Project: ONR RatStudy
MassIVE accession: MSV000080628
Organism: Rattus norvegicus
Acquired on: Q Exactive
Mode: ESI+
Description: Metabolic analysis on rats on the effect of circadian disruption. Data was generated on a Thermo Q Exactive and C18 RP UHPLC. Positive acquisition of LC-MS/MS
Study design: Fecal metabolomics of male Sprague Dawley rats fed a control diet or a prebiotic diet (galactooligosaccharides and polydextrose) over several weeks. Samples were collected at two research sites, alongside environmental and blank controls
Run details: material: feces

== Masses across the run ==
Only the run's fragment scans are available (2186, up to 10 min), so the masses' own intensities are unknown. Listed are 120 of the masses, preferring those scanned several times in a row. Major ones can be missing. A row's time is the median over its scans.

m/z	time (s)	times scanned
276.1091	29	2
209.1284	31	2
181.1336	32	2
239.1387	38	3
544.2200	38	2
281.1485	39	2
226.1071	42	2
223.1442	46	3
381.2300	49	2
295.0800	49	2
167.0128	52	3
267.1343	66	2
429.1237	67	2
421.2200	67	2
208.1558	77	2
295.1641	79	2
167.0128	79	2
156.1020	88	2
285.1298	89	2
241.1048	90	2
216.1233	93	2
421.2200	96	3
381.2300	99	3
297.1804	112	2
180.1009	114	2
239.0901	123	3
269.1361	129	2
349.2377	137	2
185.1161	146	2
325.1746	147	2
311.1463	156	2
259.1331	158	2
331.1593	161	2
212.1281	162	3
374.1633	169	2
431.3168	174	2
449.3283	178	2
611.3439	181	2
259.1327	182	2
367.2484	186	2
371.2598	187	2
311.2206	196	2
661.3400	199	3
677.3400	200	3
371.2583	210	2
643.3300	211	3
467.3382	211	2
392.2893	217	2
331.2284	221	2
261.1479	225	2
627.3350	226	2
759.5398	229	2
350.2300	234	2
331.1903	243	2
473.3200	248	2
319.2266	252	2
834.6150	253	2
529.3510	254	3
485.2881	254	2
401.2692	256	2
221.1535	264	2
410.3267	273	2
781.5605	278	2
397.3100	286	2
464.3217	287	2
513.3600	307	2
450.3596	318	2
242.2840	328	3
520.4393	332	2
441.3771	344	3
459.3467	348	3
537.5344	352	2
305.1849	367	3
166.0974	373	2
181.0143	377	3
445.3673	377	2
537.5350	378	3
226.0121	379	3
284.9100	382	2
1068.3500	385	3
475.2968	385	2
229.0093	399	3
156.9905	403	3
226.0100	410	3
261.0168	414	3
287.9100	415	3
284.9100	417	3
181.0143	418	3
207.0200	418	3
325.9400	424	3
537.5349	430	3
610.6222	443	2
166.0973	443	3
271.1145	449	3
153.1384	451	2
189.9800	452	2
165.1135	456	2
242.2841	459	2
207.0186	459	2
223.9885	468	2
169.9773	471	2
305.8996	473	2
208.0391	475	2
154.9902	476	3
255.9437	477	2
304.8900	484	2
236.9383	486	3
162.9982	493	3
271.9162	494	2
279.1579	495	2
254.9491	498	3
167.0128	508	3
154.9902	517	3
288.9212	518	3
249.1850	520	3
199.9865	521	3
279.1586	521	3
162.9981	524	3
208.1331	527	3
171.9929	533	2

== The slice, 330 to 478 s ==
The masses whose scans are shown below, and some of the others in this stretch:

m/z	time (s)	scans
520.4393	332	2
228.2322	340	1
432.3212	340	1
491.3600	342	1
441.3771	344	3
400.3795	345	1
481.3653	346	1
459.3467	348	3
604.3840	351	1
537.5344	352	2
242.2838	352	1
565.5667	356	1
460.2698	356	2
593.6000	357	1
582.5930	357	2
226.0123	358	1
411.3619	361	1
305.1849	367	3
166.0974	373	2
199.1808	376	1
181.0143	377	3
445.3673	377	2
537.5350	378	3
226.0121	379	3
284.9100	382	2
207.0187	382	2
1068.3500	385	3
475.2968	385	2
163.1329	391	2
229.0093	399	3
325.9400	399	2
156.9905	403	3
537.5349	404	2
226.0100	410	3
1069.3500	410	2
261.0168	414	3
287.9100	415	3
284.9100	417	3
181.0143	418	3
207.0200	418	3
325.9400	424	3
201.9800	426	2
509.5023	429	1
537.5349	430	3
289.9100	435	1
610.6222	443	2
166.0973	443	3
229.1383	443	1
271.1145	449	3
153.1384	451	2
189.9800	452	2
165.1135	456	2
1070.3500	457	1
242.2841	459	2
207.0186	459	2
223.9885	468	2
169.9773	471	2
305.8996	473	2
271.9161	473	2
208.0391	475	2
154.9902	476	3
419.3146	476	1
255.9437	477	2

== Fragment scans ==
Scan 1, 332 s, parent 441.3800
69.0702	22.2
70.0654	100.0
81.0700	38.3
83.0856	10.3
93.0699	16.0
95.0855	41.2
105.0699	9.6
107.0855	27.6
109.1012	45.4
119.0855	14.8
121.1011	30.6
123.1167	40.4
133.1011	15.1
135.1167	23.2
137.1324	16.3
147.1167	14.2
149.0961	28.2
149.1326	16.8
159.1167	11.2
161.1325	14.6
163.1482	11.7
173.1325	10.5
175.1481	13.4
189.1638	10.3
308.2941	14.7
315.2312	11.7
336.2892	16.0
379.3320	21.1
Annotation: Ion formula probably C24H49N4O3+.
Peak formulas, by exact mass:
69.0702 C5H9+
70.0654 C4H8N+
81.0700 C6H9+
83.0856 C6H11+
93.0699 C7H9+
95.0855 C7H11+
105.0699 C8H9+
107.0855 C8H11+
109.1012 C8H13+
119.0855 C9H11+
123.1167 C9H15+
135.1167 C10H15+
137.1324 C10H17+
147.1167 C11H15+
149.0961 C10H13O+
149.1326 C11H17+
159.1167 C12H15+
161.1325 C12H17+
163.1482 C12H19+
173.1325 C13H17+
175.1481 C13H19+
189.1638 C14H21+
308.2941 C20H38NO+
336.2892 C21H38NO2+
379.3320 C23H43N2O2+

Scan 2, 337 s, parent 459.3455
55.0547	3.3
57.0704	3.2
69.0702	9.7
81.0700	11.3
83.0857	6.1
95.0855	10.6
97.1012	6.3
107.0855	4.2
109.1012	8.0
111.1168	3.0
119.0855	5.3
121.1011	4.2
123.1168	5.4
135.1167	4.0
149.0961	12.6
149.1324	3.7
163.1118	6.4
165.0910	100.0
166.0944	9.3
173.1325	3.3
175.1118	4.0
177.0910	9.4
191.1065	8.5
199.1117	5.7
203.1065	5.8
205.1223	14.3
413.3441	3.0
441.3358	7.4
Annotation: Ion C29H47O4+, likely [M+H]+ of C29H46O4; structure open. Class: Prenol lipids.
Structure candidates for C29H46O4 [M+H]+, most likely first:
CC(=CCCC(C)CCCC(C)CCCC1(C)CCc2c(C)c(O)c(C)c(C)c2O1)C(=O)O (in silico), p=14%
Cc1c(C)c2c(c(C=O)c1O)CCC(C)(C(=O)CCC(C)CCCC(C)CCCC(C)C)O2, p=10%
not listed, p=76%
Peak formulas, by exact mass:
69.0702 C5H9+
81.0700 C6H9+
83.0857 C6H11+
95.0855 C7H11+
97.1012 C7H13+
107.0855 C8H11+
109.1012 C8H13+
119.0855 C9H11+
123.1168 C9H15+
135.1167 C10H15+
149.0961 C10H13O+
163.1118 C11H15O+
165.0910 C10H13O2+
175.1118 C12H15O+
177.0910 C11H13O2+
191.1065 C12H15O2+
199.1117 C14H15O+
203.1065 C13H15O2+
205.1223 C13H17O2+
441.3358 C29H45O3+

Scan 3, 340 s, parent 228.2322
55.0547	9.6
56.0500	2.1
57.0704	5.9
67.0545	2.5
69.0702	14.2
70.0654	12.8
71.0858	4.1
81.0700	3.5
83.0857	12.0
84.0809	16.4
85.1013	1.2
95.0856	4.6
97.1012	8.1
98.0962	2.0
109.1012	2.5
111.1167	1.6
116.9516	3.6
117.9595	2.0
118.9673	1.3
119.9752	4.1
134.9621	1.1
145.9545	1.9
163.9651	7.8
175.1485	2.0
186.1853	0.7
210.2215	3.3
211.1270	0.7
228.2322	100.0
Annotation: Composition C14H30NO+; not identified further.
Peak formulas, by exact mass:
55.0547 C4H7+
56.0500 C3H6N+
57.0704 C4H9+
67.0545 C5H7+
69.0702 C5H9+
70.0654 C4H8N+
71.0858 C5H11+
81.0700 C6H9+
83.0857 C6H11+
84.0809 C5H10N+
85.1013 C6H13+
95.0856 C7H11+
97.1012 C7H13+
98.0962 C6H12N+
109.1012 C8H13+
111.1167 C8H15+
186.1853 C11H24NO+
210.2215 C14H28N+
228.2322 precursor

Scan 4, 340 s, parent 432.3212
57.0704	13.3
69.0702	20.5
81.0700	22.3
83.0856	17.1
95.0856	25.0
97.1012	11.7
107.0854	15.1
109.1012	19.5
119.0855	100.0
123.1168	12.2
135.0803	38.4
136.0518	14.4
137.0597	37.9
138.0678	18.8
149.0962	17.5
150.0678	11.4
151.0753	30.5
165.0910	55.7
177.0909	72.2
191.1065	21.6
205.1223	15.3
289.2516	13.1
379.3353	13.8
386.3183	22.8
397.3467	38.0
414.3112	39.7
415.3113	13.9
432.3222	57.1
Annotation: Formula C25H41N3O3 ([M+H]+), rings plus double bonds: 7. No structure assigned.
Peak formulas, by exact mass:
57.0704 C4H9+
69.0702 C5H9+
81.0700 C6H9+
83.0856 C6H11+
95.0856 C7H11+
97.1012 C7H13+
107.0854 C8H11+
109.1012 C8H13+
119.0855 C9H11+
123.1168 C9H15+
135.0803 C9H11O+
136.0518 C8H8O2+•
137.0597 C8H9O2+
138.0678 C8H10O2+•
149.0962 C10H13O+
150.0678 C9H10O2+•
151.0753 C9H11O2+
165.0910 C10H13O2+
177.0909 C11H13O2+
191.1065 C12H15O2+
205.1223 C13H17O2+
289.2516 C20H33O+
386.3183 C24H40N3O+
414.3112 C25H40N3O2+
432.3222 precursor

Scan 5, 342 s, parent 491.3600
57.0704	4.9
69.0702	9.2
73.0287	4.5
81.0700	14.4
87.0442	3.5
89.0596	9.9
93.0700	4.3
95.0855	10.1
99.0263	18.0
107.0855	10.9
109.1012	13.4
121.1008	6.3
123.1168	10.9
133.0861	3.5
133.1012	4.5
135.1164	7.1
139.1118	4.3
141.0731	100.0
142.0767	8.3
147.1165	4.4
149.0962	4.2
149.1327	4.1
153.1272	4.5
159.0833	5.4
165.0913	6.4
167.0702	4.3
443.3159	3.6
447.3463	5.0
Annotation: By mass alone: 135.1164 C10H15+, 123.1168 C9H15+, 109.1012 C8H13+, 107.0855 C8H11+, 95.0855 C7H11+, 89.0596 C4H9O2+, 81.0700 C6H9+, 69.0702 C5H9+. No confident formula. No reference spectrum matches.

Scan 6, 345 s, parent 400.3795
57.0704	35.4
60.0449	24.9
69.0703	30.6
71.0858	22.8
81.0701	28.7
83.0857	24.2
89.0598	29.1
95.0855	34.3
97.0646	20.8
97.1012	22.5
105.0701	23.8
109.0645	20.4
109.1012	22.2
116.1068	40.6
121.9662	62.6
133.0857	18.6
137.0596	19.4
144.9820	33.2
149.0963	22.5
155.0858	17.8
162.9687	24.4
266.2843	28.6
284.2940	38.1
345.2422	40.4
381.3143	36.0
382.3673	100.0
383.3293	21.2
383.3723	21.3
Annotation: Ion formula probably C24H50NO3+.
Peak formulas, by exact mass:
57.0704 C4H9+
60.0449 C2H6NO+
69.0703 C5H9+
71.0858 C5H11+
81.0701 C6H9+
83.0857 C6H11+
95.0855 C7H11+
97.0646 C6H9O+
97.1012 C7H13+
105.0701 C8H9+
109.0645 C7H9O+
109.1012 C8H13+
116.1068 C6H14NO+
149.0963 C10H13O+
266.2843 C18H36N+
284.2940 C18H38NO+
382.3673 C24H48NO2+

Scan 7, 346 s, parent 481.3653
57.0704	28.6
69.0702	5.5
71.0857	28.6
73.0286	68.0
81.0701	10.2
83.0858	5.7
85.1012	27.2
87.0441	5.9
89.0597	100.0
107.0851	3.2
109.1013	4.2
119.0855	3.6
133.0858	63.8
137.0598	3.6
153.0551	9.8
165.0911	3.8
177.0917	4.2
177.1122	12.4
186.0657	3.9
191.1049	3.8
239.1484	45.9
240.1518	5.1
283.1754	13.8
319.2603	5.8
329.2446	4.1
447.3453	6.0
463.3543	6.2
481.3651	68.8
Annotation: Ion formula probably C30H50NaO3+. A better scan would help confirm this.
Peak formulas, by exact mass:
57.0704 C4H9+
69.0702 C5H9+
71.0857 C5H11+
73.0286 C3H5O2+
81.0701 C6H9+
83.0858 C6H11+
85.1012 C6H13+
87.0441 C4H7O2+
109.1013 C8H13+
153.0551 C8H9O3+
177.0917 C11H13O2+
319.2603 C19H36NaO2+
329.2446 C20H34NaO2+
463.3543 C30H48NaO2+
481.3651 precursor

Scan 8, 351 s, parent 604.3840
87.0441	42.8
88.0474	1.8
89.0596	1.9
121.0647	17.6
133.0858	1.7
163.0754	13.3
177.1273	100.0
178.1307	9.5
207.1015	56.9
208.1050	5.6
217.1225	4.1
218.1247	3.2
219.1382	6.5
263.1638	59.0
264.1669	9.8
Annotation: [M+NH4]+ of C34H50O8, probably Cc1cc(CCC(=O)OCCOCCOCCOC(=O)CCc2cc(C)c(O)c(C(C)(C)C)c2)cc(C(C)(C)C)c1O. Class: Benzene and substituted derivatives.
Structure candidates for C34H50O8 [M+NH4]+, most likely first:
Cc1cc(CCC(=O)OCCOCCOCCOC(=O)CCc2cc(C)c(O)c(C(C)(C)C)c2)cc(C(C)(C)C)c1O, p=85%
not listed, p=15%
Peak formulas, by exact mass:
87.0441 C4H7O2+
121.0647 C8H9O+
163.0754 C10H11O2+
177.1273 C12H17O+ (piece *Cc1cc(C)c(O)c(C(C)(C)C)c1)
207.1015 C12H15O3+
217.1225 C14H17O2+
219.1382 C14H19O2+ (piece *C(=O)CCc1cc(C)c(O)c(C(C)(C)C)c1)
263.1638 C16H23O3+ (piece *CCOC(=O)CCc1cc(C)c(O)c(C(C)(C)C)c1)

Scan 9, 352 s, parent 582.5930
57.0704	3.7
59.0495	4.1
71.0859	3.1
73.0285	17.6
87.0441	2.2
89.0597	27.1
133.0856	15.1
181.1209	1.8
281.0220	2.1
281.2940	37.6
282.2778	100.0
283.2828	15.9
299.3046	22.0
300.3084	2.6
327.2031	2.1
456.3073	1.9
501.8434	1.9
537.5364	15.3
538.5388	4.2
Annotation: Ion formula probably C36H76N3O2+.
Structure candidates for C36H72N2O2 [M+NH4]+, most likely first:
N-[2-(hexadecanoylamino)ethyl]octadecanamide, CCCCCCCCCCCCCCCCCC(=O)NCCNC(=O)CCCCCCCCCCCCCCC, p=16%
not listed, p=84%
Peak formulas, by exact mass:
59.0495 C3H7O+
73.0285 C3H5O2+
281.2940 C18H37N2+
282.2778 C18H36NO+
299.3046 C18H39N2O+
537.5364 C34H69N2O2+

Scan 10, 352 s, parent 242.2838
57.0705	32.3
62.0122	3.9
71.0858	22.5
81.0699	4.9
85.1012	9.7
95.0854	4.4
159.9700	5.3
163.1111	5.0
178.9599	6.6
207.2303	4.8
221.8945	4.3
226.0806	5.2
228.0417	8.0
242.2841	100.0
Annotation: Composition C16H36N+; not identified further. Class: Organonitrogen compounds. A better scan would help confirm this.
Peak formulas, by exact mass:
57.0705 C4H9+
71.0858 C5H11+
85.1012 C6H13+
242.2841 precursor

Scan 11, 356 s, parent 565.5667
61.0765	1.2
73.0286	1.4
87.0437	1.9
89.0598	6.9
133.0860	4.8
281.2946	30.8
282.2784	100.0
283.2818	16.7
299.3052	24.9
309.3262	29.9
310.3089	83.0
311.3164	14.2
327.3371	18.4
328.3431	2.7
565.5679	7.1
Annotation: Likely N-[2-(hexadecanoylamino)ethyl]octadecanamide, CCCCCCCCCCCCCCCCCC(=O)NCCNC(=O)CCCCCCCCCCCCCCC or a close isomer (C36H72N2O2, [M+H]+). Class: Fatty Acyls.
Peak formulas, by exact mass:
281.2946 C18H37N2+
282.2784 C18H36NO+
299.3052 C18H39N2O+
309.3262 C20H41N2+
310.3089 C20H40NO+
327.3371 C20H43N2O+
565.5679 precursor

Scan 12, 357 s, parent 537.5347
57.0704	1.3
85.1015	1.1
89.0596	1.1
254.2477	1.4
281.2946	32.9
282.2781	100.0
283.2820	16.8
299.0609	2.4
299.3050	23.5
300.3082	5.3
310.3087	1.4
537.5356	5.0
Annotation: Tentatively N-[2-(hexadecanoylamino)ethyl]hexadecanamide, CCCCCCCCCCCCCCCC(=O)NCCNC(=O)CCCCCCCCCCCCCCC or a related isomer (C34H68N2O2, [M+H]+). Class: Fatty Acyls.
Peak formulas, by exact mass:
281.2946 C18H37N2+
282.2781 C18H36NO+
299.3050 C18H39N2O+
537.5356 precursor

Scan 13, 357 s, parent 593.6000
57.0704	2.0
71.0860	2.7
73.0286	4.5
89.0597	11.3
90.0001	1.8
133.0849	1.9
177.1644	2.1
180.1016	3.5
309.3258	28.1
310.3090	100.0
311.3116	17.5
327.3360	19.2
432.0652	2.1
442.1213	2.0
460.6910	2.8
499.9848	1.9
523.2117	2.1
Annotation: Likely CCCCCCCCCCCCCCCCCC(=O)NCCNC(=O)CCCCCCCCCCCCCCCCC or a close isomer (C38H76N2O2, [M+H]+). Class: Fatty Acyls.
Peak formulas, by exact mass:
73.0286 C3H5O2+
309.3258 C20H41N2+
310.3090 C20H40NO+
327.3360 C20H43N2O+

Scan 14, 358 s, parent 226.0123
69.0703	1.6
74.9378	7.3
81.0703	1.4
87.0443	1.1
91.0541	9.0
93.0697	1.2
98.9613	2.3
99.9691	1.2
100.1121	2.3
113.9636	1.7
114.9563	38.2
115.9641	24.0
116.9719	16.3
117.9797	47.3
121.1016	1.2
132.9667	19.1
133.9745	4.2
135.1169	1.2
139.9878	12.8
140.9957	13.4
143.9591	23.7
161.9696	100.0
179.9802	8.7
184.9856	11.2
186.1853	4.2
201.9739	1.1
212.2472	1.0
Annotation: Likely inorganic or metal-containing ion.

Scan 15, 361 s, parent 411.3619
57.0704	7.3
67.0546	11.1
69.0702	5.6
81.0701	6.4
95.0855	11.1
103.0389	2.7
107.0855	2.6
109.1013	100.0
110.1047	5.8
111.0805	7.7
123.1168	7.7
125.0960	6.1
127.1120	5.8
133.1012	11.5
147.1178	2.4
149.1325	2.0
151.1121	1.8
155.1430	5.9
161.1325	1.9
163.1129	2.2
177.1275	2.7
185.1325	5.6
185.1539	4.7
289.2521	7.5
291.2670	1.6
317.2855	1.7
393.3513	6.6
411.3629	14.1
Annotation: Ion formula probably C29H47O+.
Peak formulas, by exact mass:
57.0704 C4H9+
67.0546 C5H7+
69.0702 C5H9+
81.0701 C6H9+
95.0855 C7H11+
109.1013 C8H13+
111.0805 C7H11O+
123.1168 C9H15+
125.0960 C8H13O+
127.1120 C8H15O+
155.1430 C10H19O+
185.1325 C14H17+
289.2521 C20H33O+
393.3513 C29H45+
411.3629 precursor

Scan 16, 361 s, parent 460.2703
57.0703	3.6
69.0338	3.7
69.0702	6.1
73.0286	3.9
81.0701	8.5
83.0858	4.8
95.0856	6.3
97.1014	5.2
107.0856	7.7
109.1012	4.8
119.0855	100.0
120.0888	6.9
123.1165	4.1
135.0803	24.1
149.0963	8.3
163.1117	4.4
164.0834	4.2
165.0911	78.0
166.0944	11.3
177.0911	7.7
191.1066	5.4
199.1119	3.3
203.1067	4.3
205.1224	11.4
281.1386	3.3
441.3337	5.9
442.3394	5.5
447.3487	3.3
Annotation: Ion formula probably C27H34N5O2+. A better scan would help confirm this.
Peak formulas, by exact mass:
69.0702 C5H9+
81.0701 C6H9+
83.0858 C6H11+
95.0856 C7H11+
97.1014 C7H13+
107.0856 C8H11+
109.1012 C8H13+
119.0855 C9H11+
123.1165 C9H15+
135.0803 C9H11O+
149.0963 C10H13O+
163.1117 C11H15O+
165.0911 C10H13O2+
177.0911 C11H13O2+
191.1066 C12H15O2+
203.1067 C13H15O2+
205.1224 C13H17O2+

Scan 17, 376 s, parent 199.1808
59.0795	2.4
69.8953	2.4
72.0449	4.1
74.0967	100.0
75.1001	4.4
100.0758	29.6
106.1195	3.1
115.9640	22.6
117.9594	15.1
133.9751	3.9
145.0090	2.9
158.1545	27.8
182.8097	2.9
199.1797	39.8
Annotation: Ion C11H23N2O+, likely [M+H]+ of C11H22N2O; structure open. Class: Organic carbonic acids and derivatives.
Structure candidates for C11H22N2O [M+H]+, most likely first:
3-cyclohexyl-1,1-diethylurea, CCN(CC)C(=O)NC1CCCCC1, p=19%
not listed, p=81%
Peak formulas, by exact mass:
72.0449 C3H6NO+
74.0967 C4H12N+
100.0758 C5H10NO+
158.1545 C9H20NO+
199.1797 precursor

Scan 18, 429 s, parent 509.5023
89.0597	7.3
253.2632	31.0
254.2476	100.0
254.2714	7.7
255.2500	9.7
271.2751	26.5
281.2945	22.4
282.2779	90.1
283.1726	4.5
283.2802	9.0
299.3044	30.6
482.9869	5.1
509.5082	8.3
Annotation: Ion C32H65N2O2+, likely [M+H]+ of C32H64N2O2; structure open. Class: Fatty Acyls.
Structure candidates for C32H64N2O2 [M+H]+, most likely first:
N-[2-(tetradecanoylamino)ethyl]hexadecanamide, CCCCCCCCCCCCCCCC(=O)NCCNC(=O)CCCCCCCCCCCCC, p=50%
not listed, p=50%
Peak formulas, by exact mass:
253.2632 C16H33N2+
254.2476 C16H32NO+
271.2751 C16H35N2O+
281.2945 C18H37N2+
282.2779 C18H36NO+
299.3044 C18H39N2O+
509.5082 precursor

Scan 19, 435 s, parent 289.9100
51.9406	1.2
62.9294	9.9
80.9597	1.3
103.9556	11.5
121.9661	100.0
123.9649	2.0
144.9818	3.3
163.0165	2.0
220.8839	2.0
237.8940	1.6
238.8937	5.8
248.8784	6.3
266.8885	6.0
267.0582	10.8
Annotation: Likely inorganic or metal-containing ion.

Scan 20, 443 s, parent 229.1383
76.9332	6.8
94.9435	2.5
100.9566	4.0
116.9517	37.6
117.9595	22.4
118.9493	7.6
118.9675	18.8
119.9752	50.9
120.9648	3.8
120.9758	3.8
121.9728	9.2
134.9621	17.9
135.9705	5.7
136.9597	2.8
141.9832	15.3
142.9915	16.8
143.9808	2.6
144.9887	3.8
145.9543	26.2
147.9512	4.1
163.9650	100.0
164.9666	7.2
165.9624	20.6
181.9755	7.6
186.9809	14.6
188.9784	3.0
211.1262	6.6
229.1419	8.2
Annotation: Likely inorganic or metal-containing ion.

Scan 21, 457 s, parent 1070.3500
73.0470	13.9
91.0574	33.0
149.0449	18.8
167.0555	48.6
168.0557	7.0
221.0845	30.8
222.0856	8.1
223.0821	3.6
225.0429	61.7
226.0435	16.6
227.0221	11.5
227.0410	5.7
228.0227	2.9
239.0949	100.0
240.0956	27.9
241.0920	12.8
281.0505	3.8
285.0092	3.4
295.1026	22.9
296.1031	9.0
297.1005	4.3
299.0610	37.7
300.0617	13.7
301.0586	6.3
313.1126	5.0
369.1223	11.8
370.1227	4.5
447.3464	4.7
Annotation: Likely siloxane background ion.

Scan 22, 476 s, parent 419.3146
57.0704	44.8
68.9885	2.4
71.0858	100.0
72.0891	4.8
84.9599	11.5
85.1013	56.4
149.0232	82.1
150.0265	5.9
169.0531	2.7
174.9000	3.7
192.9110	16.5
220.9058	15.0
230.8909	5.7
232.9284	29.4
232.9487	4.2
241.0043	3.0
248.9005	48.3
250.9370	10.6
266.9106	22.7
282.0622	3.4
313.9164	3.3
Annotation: Ion C26H43O4+, likely [M+H]+ of C26H42O4; structure open. Class: Benzene and substituted derivatives.
Peak formulas, by exact mass:
57.0704 C4H9+
71.0858 C5H11+
85.1013 C6H13+
149.0232 C8H5O3+

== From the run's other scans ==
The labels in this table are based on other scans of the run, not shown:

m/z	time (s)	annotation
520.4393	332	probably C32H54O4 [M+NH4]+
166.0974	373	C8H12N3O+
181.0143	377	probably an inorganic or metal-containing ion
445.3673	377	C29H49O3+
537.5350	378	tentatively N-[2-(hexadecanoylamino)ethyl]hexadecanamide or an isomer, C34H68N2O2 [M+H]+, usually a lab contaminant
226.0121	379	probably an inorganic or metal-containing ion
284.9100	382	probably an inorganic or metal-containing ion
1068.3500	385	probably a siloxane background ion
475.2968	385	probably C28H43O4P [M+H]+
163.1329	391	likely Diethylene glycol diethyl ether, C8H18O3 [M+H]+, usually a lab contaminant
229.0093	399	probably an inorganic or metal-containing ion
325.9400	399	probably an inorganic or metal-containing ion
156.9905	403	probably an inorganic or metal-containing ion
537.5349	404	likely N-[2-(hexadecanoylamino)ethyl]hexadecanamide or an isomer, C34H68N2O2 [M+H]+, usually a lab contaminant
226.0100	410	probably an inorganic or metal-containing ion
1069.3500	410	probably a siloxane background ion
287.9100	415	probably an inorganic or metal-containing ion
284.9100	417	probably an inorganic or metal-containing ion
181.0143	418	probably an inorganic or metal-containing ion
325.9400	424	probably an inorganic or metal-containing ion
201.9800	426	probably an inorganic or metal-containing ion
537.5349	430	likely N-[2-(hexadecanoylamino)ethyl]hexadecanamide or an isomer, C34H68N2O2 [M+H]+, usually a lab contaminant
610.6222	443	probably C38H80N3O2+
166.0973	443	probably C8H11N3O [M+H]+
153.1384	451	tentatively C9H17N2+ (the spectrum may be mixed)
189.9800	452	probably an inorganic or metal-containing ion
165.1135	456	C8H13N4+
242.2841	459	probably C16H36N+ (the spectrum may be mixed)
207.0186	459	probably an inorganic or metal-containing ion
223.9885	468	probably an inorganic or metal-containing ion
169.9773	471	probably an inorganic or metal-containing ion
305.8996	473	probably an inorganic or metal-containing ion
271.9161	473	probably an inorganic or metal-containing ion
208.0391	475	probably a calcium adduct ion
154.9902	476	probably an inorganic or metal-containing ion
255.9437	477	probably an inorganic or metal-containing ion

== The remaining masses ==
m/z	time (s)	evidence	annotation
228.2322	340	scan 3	C14H30NO+
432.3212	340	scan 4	probably C25H41N3O3 [M+H]+
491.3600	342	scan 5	unknown
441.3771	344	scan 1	tentatively C24H49N4O3+
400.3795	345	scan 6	tentatively C24H50NO3+
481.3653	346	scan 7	tentatively C30H50NaO3+
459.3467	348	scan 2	probably C29H46O4 [M+H]+
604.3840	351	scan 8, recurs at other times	likely Cc1cc(CCC(=O)OCCOCCOCCOC(=O)CCc2cc(C)c(O)c(C(C)(C)C)c2)cc(C(C)(C)C)c1O, C34H50O8 [M+NH4]+, usually a lab contaminant (perhaps background, or a peak's tail)
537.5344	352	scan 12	tentatively N-[2-(hexadecanoylamino)ethyl]hexadecanamide or an isomer, C34H68N2O2 [M+H]+, usually a lab contaminant
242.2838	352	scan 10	probably C16H36N+
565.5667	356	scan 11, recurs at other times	likely N-[2-(hexadecanoylamino)ethyl]octadecanamide or an isomer, C36H72N2O2 [M+H]+, usually a lab contaminant (perhaps background, or a peak's tail)
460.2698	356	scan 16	tentatively C27H34N5O2+
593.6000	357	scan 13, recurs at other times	likely CCCCCCCCCCCCCCCCCC(=O)NCCNC(=O)CCCCCCCCCCCCCCCCC or an isomer, C38H76N2O2 [M+H]+, usually a lab contaminant (perhaps background, or a peak's tail)
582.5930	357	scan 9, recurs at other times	tentatively C36H76N3O2+ (perhaps background, or a peak's tail)
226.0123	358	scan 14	probably an inorganic or metal-containing ion
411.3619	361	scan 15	tentatively C29H47O+
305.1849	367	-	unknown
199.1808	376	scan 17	probably C11H22N2O [M+H]+
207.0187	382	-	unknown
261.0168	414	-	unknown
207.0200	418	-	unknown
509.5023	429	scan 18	probably C32H64N2O2 [M+H]+
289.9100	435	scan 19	probably an inorganic or metal-containing ion
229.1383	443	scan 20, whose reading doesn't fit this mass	unknown
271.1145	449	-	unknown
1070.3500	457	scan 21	probably a siloxane background ion
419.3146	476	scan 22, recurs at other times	probably C26H42O4 [M+H]+ (perhaps background, or a peak's tail)